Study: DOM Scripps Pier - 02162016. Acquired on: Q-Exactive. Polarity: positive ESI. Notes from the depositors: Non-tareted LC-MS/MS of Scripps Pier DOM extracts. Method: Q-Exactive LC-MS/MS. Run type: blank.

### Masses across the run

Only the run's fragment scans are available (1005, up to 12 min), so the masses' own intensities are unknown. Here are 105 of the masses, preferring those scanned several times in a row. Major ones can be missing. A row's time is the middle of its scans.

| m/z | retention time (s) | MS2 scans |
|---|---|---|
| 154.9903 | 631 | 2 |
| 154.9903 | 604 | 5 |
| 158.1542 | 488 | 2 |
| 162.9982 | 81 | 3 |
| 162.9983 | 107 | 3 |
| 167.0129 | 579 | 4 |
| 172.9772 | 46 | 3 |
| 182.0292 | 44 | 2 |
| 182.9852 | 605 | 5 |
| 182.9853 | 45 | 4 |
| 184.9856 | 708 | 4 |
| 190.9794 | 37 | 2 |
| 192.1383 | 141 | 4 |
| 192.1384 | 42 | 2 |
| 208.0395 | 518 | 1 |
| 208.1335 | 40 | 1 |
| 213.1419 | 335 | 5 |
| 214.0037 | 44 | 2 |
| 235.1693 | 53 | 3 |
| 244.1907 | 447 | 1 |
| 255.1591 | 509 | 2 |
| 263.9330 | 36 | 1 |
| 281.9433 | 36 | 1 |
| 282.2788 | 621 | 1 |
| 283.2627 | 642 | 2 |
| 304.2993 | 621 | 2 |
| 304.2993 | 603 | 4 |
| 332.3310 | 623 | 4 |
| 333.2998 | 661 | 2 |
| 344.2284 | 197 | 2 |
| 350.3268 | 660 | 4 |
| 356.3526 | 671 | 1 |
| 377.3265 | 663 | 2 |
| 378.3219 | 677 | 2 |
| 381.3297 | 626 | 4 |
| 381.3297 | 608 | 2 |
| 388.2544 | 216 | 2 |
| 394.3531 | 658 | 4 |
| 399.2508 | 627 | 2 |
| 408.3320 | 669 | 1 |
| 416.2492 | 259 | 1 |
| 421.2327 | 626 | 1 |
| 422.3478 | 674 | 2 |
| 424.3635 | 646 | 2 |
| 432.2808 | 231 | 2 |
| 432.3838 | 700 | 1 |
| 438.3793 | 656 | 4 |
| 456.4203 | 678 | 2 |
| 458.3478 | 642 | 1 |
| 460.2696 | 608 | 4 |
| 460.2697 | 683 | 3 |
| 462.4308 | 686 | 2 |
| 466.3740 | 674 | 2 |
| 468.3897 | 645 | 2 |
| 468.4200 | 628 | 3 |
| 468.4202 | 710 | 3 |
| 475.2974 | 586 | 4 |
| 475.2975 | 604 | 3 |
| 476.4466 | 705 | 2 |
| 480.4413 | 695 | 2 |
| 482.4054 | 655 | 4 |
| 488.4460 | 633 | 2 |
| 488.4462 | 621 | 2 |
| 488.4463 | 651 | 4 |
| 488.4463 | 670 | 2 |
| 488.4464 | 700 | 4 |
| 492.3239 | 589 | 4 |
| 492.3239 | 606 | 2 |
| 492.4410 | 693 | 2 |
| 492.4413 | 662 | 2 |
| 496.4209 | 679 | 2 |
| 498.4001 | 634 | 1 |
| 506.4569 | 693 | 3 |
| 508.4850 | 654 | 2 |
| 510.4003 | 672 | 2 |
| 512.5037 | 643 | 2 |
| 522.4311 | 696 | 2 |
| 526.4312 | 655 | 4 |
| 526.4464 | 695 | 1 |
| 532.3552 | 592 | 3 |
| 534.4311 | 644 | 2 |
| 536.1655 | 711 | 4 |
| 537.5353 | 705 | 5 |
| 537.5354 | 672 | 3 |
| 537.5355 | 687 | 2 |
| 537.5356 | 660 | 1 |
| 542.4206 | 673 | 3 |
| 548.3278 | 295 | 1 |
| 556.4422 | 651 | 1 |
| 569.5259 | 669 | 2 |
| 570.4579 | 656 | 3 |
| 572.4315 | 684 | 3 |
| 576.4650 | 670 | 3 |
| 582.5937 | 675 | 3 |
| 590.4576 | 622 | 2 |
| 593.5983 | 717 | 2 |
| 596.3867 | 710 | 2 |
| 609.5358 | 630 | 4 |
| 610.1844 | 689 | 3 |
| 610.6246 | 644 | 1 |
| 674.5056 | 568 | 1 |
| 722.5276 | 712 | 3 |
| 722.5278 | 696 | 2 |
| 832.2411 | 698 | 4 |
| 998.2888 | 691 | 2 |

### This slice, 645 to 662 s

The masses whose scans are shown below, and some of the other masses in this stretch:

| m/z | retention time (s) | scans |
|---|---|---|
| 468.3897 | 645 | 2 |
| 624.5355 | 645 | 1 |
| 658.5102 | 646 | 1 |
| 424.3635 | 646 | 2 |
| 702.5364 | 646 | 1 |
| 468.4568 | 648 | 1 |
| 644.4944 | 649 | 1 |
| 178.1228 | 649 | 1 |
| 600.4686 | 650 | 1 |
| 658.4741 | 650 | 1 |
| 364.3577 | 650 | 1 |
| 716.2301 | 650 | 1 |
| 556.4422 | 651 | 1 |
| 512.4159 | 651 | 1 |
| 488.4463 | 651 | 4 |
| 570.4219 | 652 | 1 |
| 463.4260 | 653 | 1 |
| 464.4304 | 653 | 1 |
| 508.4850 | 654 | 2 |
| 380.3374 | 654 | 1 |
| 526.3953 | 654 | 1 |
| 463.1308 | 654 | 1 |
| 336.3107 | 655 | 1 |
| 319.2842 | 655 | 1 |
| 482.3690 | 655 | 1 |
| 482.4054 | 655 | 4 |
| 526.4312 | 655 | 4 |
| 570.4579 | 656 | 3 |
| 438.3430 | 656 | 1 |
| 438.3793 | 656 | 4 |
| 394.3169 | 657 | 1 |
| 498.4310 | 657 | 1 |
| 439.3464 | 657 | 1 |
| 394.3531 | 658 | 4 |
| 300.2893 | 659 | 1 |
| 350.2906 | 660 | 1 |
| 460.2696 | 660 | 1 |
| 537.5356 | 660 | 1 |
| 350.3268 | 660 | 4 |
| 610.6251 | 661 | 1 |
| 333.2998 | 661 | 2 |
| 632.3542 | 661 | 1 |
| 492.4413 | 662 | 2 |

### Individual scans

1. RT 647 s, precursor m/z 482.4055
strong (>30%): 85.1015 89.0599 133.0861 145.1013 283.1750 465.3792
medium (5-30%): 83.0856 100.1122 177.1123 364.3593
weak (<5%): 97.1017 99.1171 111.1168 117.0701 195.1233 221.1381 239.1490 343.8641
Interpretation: Likely formula C25H52O7 ([M+NH4]+, ion C25H56NO7+). Confidence 0.95. Likely class: Organooxygen compounds.
Peak formulas, by exact mass:
- m/z 465.3792 C25H53O7+ loss of NH3
- m/z 364.3593 C24H46NO+
- m/z 283.1750 C12H27O7+
- m/z 195.1233 C8H19O5+
- m/z 145.1013 C11H13+
- m/z 97.1017 C7H13+
- m/z 85.1015 C6H13+
- m/z 83.0856 C6H11+

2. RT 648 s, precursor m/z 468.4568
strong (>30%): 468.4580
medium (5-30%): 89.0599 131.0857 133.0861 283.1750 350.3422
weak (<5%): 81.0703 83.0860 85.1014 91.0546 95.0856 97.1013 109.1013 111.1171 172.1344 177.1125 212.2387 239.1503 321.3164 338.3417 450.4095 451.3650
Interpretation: Small ions: 131.0857 C10H11+, 111.1171 C8H15+, 97.1013 C7H13+, 95.0856 C7H11+, 89.0599 C4H9O2+, 85.1014 C6H13+. Commonly read as 89.0599 (polyethylene glycol unit), though other structures fit.

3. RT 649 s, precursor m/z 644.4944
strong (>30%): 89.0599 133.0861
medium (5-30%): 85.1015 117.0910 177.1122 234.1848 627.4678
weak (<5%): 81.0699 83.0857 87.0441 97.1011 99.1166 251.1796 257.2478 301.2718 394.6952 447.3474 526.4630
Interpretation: Tentatively CCCCCCCCCCCCOCCOCCOCCOCCOCCOCCOCCOCCOCCOCCO or a related isomer (C32H66O11, [M+NH4]+). Confidence 0.66. Likely class: Organooxygen compounds.
Peak formulas, by exact mass:
- m/z 627.4678 C32H67O11+ loss of NH3
- m/z 257.2478 C16H33O2+
- m/z 234.1848 C15H24NO+
- m/z 177.1122 C8H17O4+
- m/z 133.0861 C6H13O3+
- m/z 117.0910 C6H13O2+
- m/z 89.0599 C4H9O2+
- m/z 87.0441 C4H7O2+
- m/z 85.1015 C6H13+

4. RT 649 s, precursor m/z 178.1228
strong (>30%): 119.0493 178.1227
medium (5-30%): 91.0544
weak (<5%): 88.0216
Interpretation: Ion formula C11H16NO+; adduct and structure open. Confidence 1.00.
Possible structures for C11H16NO [M]+ (probability):
- trimethyl(phenacyl)azanium, C[N+](C)(C)CC(=O)c1ccccc1, p=15%
- (2-formylphenyl)methyl-trimethylazanium, C[N+](C)(C)Cc1ccccc1C=O, p=5%
- not listed, p=80%
Peak formulas, by exact mass:
- m/z 178.1227 C11H16NO+ precursor
- m/z 119.0493 C8H7O+ loss of C3H9N
- m/z 91.0544 C7H7+ loss of C4H9NO

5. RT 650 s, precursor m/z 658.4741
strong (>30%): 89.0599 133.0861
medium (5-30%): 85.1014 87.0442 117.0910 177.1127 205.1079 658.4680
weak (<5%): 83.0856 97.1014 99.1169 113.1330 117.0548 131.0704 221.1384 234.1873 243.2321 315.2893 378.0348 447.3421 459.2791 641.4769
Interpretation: Likely formula C32H64O12 ([M+NH4]+, ion C32H68NO12+). Confidence 0.96. Likely class: Carboxylic acids and derivatives.
Possible structures for C32H64O12 [M+NH4]+ (probability):
- CCCCCCCCCCCC(=O)OCCOCCOCCOCCOCCOCCOCCOCCOCCOCCO, p=6%
- CCCCCCCCCCOCCOCCOCCOCCOCCOCCOCCOCCOCCOCCOC(C)=O, p=5%
- CCCCCCCCCCCCOCCOCCOCCOCCOCCOCCOCCOCCOCCOCC(=O)O, p=4%
- CCCCCCCCCCCOCCOCCOCCOCCOCCOCCOCCOCCOCCOCCC(=O)O (in silico), p=3%
- not listed, p=82%
Peak formulas, by exact mass:
- m/z 658.4680 C32H68NO12+ precursor
- m/z 205.1079 C9H17O5+
- m/z 177.1127 C8H17O4+
- m/z 133.0861 C6H13O3+
- m/z 117.0910 C6H13O2+
- m/z 89.0599 C4H9O2+
- m/z 87.0442 C4H7O2+
- m/z 85.1014 C6H13+

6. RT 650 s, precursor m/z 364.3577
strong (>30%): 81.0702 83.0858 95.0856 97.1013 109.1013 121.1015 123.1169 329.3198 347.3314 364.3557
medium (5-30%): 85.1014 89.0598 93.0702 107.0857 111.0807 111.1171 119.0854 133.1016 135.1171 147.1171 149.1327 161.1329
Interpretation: Ion formula C24H46NO+; adduct and structure open. Confidence 1.00.
Peak formulas, by exact mass:
- m/z 364.3557 C24H46NO+ precursor
- m/z 347.3314 C24H43O+ loss of NH3
- m/z 329.3198 C24H41+ loss of H2O + NH3
- m/z 161.1329 C12H17+
- m/z 149.1327 C11H17+
- m/z 147.1171 C11H15+
- m/z 135.1171 C10H15+
- m/z 133.1016 C10H13+
- m/z 123.1169 C9H15+
- m/z 121.1015 C9H13+
- m/z 119.0854 C9H11+
- m/z 111.1171 C8H15+
- m/z 111.0807 C7H11O+
- m/z 109.1013 C8H13+
- m/z 107.0857 C8H11+
- m/z 97.1013 C7H13+
- m/z 95.0856 C7H11+
- m/z 93.0702 C7H9+
- m/z 85.1014 C6H13+
- m/z 83.0858 C6H11+
- m/z 81.0702 C6H9+

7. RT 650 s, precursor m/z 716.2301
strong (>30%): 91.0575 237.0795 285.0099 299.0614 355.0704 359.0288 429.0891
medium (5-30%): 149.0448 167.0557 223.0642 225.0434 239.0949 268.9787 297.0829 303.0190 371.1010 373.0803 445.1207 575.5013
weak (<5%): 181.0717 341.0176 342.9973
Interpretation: Likely siloxane background ion. Confidence 0.95.

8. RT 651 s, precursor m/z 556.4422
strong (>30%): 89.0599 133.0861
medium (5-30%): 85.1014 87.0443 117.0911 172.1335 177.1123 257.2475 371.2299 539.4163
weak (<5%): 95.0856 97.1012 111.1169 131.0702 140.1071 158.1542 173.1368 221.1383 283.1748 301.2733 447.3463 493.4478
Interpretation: Ion formula C28H62NO9+; adduct and structure open. Confidence 1.00. Likely class: Organooxygen compounds.
Peak formulas, by exact mass:
- m/z 539.4163 C28H59O9+ loss of NH3
- m/z 371.2299 C16H35O9+
- m/z 257.2475 C16H33O2+
- m/z 177.1123 C8H17O4+
- m/z 172.1335 C9H18NO2+
- m/z 133.0861 C6H13O3+
- m/z 117.0911 C6H13O2+
- m/z 89.0599 C4H9O2+
- m/z 87.0443 C4H7O2+
- m/z 85.1014 C6H13+

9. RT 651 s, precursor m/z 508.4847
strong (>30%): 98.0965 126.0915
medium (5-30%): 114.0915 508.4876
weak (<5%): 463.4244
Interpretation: Tentative formulas, best first: C31H62N3O2+, score 0.14. Small ions: 98.0965 C6H12N+.

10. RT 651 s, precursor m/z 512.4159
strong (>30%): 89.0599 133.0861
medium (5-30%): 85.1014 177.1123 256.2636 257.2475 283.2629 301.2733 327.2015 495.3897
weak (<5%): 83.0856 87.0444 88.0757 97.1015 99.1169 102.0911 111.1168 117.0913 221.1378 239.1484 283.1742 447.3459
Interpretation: Ion formula C26H58NO8+; adduct and structure open. Confidence 0.99. Likely class: Organooxygen compounds.
Peak formulas, by exact mass:
- m/z 495.3897 C26H55O8+ loss of NH3
- m/z 327.2015 C14H31O8+
- m/z 257.2475 C16H33O2+
- m/z 256.2636 C16H34NO+
- m/z 177.1123 C8H17O4+
- m/z 133.0861 C6H13O3+
- m/z 117.0913 C6H13O2+
- m/z 97.1015 C7H13+
- m/z 89.0599 C4H9O2+
- m/z 87.0444 C4H7O2+
- m/z 85.1014 C6H13+

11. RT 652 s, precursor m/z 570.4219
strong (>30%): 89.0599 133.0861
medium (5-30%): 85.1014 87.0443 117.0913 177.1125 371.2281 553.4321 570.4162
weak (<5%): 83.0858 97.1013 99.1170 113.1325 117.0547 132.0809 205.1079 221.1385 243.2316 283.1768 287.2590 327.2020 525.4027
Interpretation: Likely formula C28H56O10 ([M+NH4]+, ion C28H60NO10+). Confidence 0.93. Likely class: Carboxylic acids and derivatives.
Peak formulas, by exact mass:
- m/z 570.4162 C28H60NO10+ precursor
- m/z 371.2281 C16H35O9+
- m/z 243.2316 C15H31O2+
- m/z 221.1385 C10H21O5+
- m/z 205.1079 C9H17O5+
- m/z 177.1125 C8H17O4+
- m/z 133.0861 C6H13O3+
- m/z 117.0913 C6H13O2+
- m/z 99.1170 C7H15+
- m/z 97.1013 C7H13+
- m/z 89.0599 C4H9O2+
- m/z 87.0443 C4H7O2+
- m/z 85.1014 C6H13+

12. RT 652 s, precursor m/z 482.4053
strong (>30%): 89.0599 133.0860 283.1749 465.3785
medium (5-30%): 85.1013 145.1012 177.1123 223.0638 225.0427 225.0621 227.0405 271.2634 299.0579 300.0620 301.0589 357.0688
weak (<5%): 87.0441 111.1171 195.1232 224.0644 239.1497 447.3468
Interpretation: Likely formula C25H52O7 ([M+NH4]+, ion C25H56NO7+). Confidence 0.96. Likely class: Organooxygen compounds.
Peak formulas, by exact mass:
- m/z 465.3785 C25H53O7+ loss of NH3
- m/z 283.1749 C12H27O7+
- m/z 239.1497 C10H23O6+
- m/z 195.1232 C8H19O5+
- m/z 145.1012 C11H13+
- m/z 111.1171 C8H15+
- m/z 85.1013 C6H13+

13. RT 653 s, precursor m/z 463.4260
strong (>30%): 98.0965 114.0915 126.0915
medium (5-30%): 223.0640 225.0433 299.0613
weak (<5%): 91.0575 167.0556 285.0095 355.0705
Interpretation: Tentative formulas, best first: C29H55N2O2+, score 0.34. Small ions: 98.0965 C6H12N+.

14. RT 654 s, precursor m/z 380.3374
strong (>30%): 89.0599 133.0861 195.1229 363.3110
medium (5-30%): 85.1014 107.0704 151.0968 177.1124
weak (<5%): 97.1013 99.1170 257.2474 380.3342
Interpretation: Likely 3,6,9,12-Tetraoxatetracosan-1-ol, CCCCCCCCCCCCOCCOCCOCCOCCO or a close isomer (C20H42O5, [M+NH4]+). Confidence 0.83. Likely class: Organooxygen compounds.
Peak formulas, by exact mass:
- m/z 380.3342 C20H46NO5+ precursor
- m/z 363.3110 C20H43O5+ loss of NH3
- m/z 195.1229 C8H19O5+
- m/z 151.0968 C6H15O4+
- m/z 107.0704 C4H11O3+
- m/z 85.1014 C6H13+

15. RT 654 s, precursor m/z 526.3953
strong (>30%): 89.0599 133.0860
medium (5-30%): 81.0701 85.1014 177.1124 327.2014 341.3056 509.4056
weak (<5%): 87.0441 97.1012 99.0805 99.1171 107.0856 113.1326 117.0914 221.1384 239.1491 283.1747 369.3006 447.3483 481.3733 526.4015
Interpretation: Likely formula C26H52O9 ([M+NH4]+, ion C26H56NO9+). A better scan would help confirm this. Confidence 0.74.
Possible structures for C26H52O9 [M+NH4]+ (probability):
- CCCCCCCCCCCOCCOCCOCCOCCOCCOCCOCCOC=O (in silico), p=10%
- not listed, p=90%
Peak formulas, by exact mass:
- m/z 526.4015 C26H56NO9+ precursor
- m/z 481.3733 C25H53O8+ loss of CH3NO
- m/z 327.2014 C14H31O8+
- m/z 177.1124 C8H17O4+
- m/z 133.0860 C6H13O3+
- m/z 117.0914 C6H13O2+
- m/z 107.0856 C8H11+
- m/z 99.1171 C7H15+
- m/z 89.0599 C4H9O2+
- m/z 85.1014 C6H13+
- m/z 81.0701 C6H9+

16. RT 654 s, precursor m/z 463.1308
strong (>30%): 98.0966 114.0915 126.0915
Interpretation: Ion formula C23H22F3N2O3S+; adduct and structure open. A better scan would help confirm this. Confidence 0.90.
Peak formulas, by exact mass:
- m/z 126.0915 C7H12NO+
- m/z 114.0915 C6H12NO+
- m/z 98.0966 C6H12N+

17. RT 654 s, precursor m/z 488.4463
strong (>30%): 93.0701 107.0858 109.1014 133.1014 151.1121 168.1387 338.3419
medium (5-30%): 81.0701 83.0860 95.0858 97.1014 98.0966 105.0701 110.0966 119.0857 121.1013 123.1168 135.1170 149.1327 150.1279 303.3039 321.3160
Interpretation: Ion formula C32H58NO2+; adduct and structure open. Confidence 0.93.
Peak formulas, by exact mass:
- m/z 338.3419 C22H44NO+
- m/z 321.3160 C22H41O+
- m/z 303.3039 C22H39+
- m/z 168.1387 C10H18NO+
- m/z 151.1121 C10H15O+
- m/z 150.1279 C10H16N+
- m/z 149.1327 C11H17+
- m/z 135.1170 C10H15+
- m/z 133.1014 C10H13+
- m/z 123.1168 C9H15+
- m/z 121.1013 C9H13+
- m/z 119.0857 C9H11+
- m/z 110.0966 C7H12N+
- m/z 109.1014 C8H13+
- m/z 107.0858 C8H11+
- m/z 105.0701 C8H9+
- m/z 98.0966 C6H12N+
- m/z 97.1014 C7H13+
- m/z 95.0858 C7H11+
- m/z 93.0701 C7H9+
- m/z 83.0860 C6H11+
- m/z 81.0701 C6H9+

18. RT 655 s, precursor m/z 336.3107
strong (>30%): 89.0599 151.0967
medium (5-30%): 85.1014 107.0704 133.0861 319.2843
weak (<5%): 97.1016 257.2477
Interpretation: Likely Triethylene Glycol Monododecyl Ether, CCCCCCCCCCCCOCCOCCOCCO or a close isomer (C18H38O4, [M+NH4]+). Confidence 0.72. Likely class: Organooxygen compounds.
Peak formulas, by exact mass:
- m/z 319.2843 C18H39O4+ loss of NH3
- m/z 151.0967 C6H15O4+
- m/z 107.0704 C4H11O3+
- m/z 85.1014 C6H13+

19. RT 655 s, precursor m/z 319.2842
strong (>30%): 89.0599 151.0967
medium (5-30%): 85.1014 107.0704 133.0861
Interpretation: Comes out with scan 18, and together they fit one molecule, C18H38O4, as [M+NH4]+ there and [M+H]+ here. C18H38O4, seen as [M+H]+. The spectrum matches Triethylene Glycol Monododecyl Ether, CCCCCCCCCCCCOCCOCCOCCO (MSI level 2). Chain isomers are possible.
Peak formulas, by exact mass:
- m/z 151.0967 C6H15O4+
- m/z 107.0704 C4H11O3+
- m/z 85.1014 C6H13+

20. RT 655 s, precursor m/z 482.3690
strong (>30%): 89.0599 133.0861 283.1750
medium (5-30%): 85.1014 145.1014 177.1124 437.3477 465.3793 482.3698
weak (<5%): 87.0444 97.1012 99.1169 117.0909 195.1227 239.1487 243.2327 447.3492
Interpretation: Likely formula C24H48O8 ([M+NH4]+, ion C24H52NO8+). Confidence 0.84. Likely class: Carboxylic acids and derivatives.
Peak formulas, by exact mass:
- m/z 482.3698 C24H52NO8+ precursor
- m/z 437.3477 C23H49O7+ loss of CH3NO
- m/z 283.1750 C12H27O7+
- m/z 239.1487 C10H23O6+
- m/z 195.1227 C8H19O5+
- m/z 177.1124 C8H17O4+
- m/z 145.1014 C11H13+
- m/z 133.0861 C6H13O3+
- m/z 89.0599 C4H9O2+
- m/z 85.1014 C6H13+

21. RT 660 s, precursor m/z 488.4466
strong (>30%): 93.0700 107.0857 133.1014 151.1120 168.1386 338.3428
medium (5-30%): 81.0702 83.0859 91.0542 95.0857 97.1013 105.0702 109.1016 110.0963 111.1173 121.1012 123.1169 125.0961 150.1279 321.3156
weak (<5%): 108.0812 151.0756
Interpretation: Ion formula C32H58NO2+; adduct and structure open. Confidence 0.93.
Peak formulas, by exact mass:
- m/z 338.3428 C22H44NO+
- m/z 321.3156 C22H41O+
- m/z 168.1386 C10H18NO+
- m/z 151.1120 C10H15O+
- m/z 151.0756 C9H11O2+
- m/z 150.1279 C10H16N+
- m/z 133.1014 C10H13+
- m/z 125.0961 C8H13O+
- m/z 123.1169 C9H15+
- m/z 121.1012 C9H13+
- m/z 111.1173 C8H15+
- m/z 110.0963 C7H12N+
- m/z 109.1016 C8H13+
- m/z 108.0812 C7H10N+
- m/z 107.0857 C8H11+
- m/z 105.0702 C8H9+
- m/z 97.1013 C7H13+
- m/z 95.0857 C7H11+
- m/z 93.0700 C7H9+
- m/z 91.0542 C7H7+
- m/z 83.0859 C6H11+
- m/z 81.0702 C6H9+

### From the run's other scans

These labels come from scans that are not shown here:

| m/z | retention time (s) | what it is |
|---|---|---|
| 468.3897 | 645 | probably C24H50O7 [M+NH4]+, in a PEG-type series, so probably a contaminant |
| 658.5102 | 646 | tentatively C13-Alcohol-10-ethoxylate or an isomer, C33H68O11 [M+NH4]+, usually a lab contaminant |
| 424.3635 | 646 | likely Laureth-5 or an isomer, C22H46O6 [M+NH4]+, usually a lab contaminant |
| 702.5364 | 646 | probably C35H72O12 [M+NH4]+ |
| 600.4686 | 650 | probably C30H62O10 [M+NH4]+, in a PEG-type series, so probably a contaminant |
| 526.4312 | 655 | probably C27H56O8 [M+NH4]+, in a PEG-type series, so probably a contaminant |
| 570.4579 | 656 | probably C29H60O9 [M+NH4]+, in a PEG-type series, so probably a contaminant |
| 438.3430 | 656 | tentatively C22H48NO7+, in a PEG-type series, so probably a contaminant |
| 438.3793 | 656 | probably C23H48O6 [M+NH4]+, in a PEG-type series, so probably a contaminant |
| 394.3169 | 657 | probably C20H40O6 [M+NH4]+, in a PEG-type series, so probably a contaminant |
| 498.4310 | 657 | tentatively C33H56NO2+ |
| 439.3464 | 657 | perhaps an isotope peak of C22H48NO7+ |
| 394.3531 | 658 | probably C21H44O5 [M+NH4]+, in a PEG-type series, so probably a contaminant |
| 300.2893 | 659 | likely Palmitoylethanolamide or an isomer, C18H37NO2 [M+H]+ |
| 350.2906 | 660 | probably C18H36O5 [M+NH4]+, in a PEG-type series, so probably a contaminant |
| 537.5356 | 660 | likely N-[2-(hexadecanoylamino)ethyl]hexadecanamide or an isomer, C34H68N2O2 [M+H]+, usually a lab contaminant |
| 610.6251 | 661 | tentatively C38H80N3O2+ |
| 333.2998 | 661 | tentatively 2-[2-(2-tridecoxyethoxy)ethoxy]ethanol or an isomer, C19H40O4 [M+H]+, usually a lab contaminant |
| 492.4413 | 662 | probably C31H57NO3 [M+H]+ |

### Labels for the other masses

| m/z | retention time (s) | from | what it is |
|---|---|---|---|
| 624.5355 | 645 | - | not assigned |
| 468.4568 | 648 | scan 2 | not assigned |
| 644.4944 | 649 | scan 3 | tentatively CCCCCCCCCCCCOCCOCCOCCOCCOCCOCCOCCOCCOCCOCCO or an isomer, C32H66O11 [M+NH4]+, usually a lab contaminant |
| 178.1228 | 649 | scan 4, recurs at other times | C11H16NO+ (perhaps background, or a peak's tail) |
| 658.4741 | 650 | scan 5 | probably C32H64O12 [M+NH4]+ |
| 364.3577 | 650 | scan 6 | C24H46NO+ |
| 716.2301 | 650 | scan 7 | probably a siloxane background ion |
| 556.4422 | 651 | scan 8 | C28H62NO9+, in a PEG-type series, so probably a contaminant |
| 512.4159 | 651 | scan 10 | C26H58NO8+, in a PEG-type series, so probably a contaminant |
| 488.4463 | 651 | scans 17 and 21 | C32H58NO2+ |
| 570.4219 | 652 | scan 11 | probably C28H56O10 [M+NH4]+, in a PEG-type series, so probably a contaminant |
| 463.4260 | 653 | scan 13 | not assigned |
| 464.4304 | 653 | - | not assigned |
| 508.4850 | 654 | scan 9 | not assigned |
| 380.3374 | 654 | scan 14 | likely 3,6,9,12-Tetraoxatetracosan-1-ol or an isomer, C20H42O5 [M+NH4]+, usually a lab contaminant |
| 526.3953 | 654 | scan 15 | probably C26H52O9 [M+NH4]+, in a PEG-type series, so probably a contaminant |
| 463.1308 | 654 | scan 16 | probably C23H22F3N2O3S+ |
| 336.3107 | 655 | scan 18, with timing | probably [M+NH4]+ of the molecule that gives 319.2842 (putatively Triethylene Glycol Monododecyl Ether or an isomer), usually a lab contaminant |
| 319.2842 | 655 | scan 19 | putatively Triethylene Glycol Monododecyl Ether or an isomer, C18H38O4 [M+H]+, usually a lab contaminant |
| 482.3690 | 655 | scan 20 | probably C24H48O8 [M+NH4]+, in a PEG-type series, so probably a contaminant |
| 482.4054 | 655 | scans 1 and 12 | probably C25H52O7 [M+NH4]+, in a PEG-type series, so probably a contaminant |
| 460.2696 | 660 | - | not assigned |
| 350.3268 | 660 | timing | probably [M+NH4]+ of the molecule that gives 333.2998 (tentatively 2-[2-(2-tridecoxyethoxy)ethoxy]ethanol or an isomer), usually a lab contaminant |
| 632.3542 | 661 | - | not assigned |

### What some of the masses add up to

- At 655 s, 2 masses probably come from one molecule, putatively Triethylene Glycol Monododecyl Ether or an isomer (C18H38O4), usually a lab contaminant: 319.2842 [M+H]+ and 336.3107 [M+NH4]+.
- At 661 s, 2 masses probably come from one molecule, tentatively 2-[2-(2-tridecoxyethoxy)ethoxy]ethanol or an isomer (C19H40O4), usually a lab contaminant: 333.2998 [M+H]+ and 350.3268 [M+NH4]+.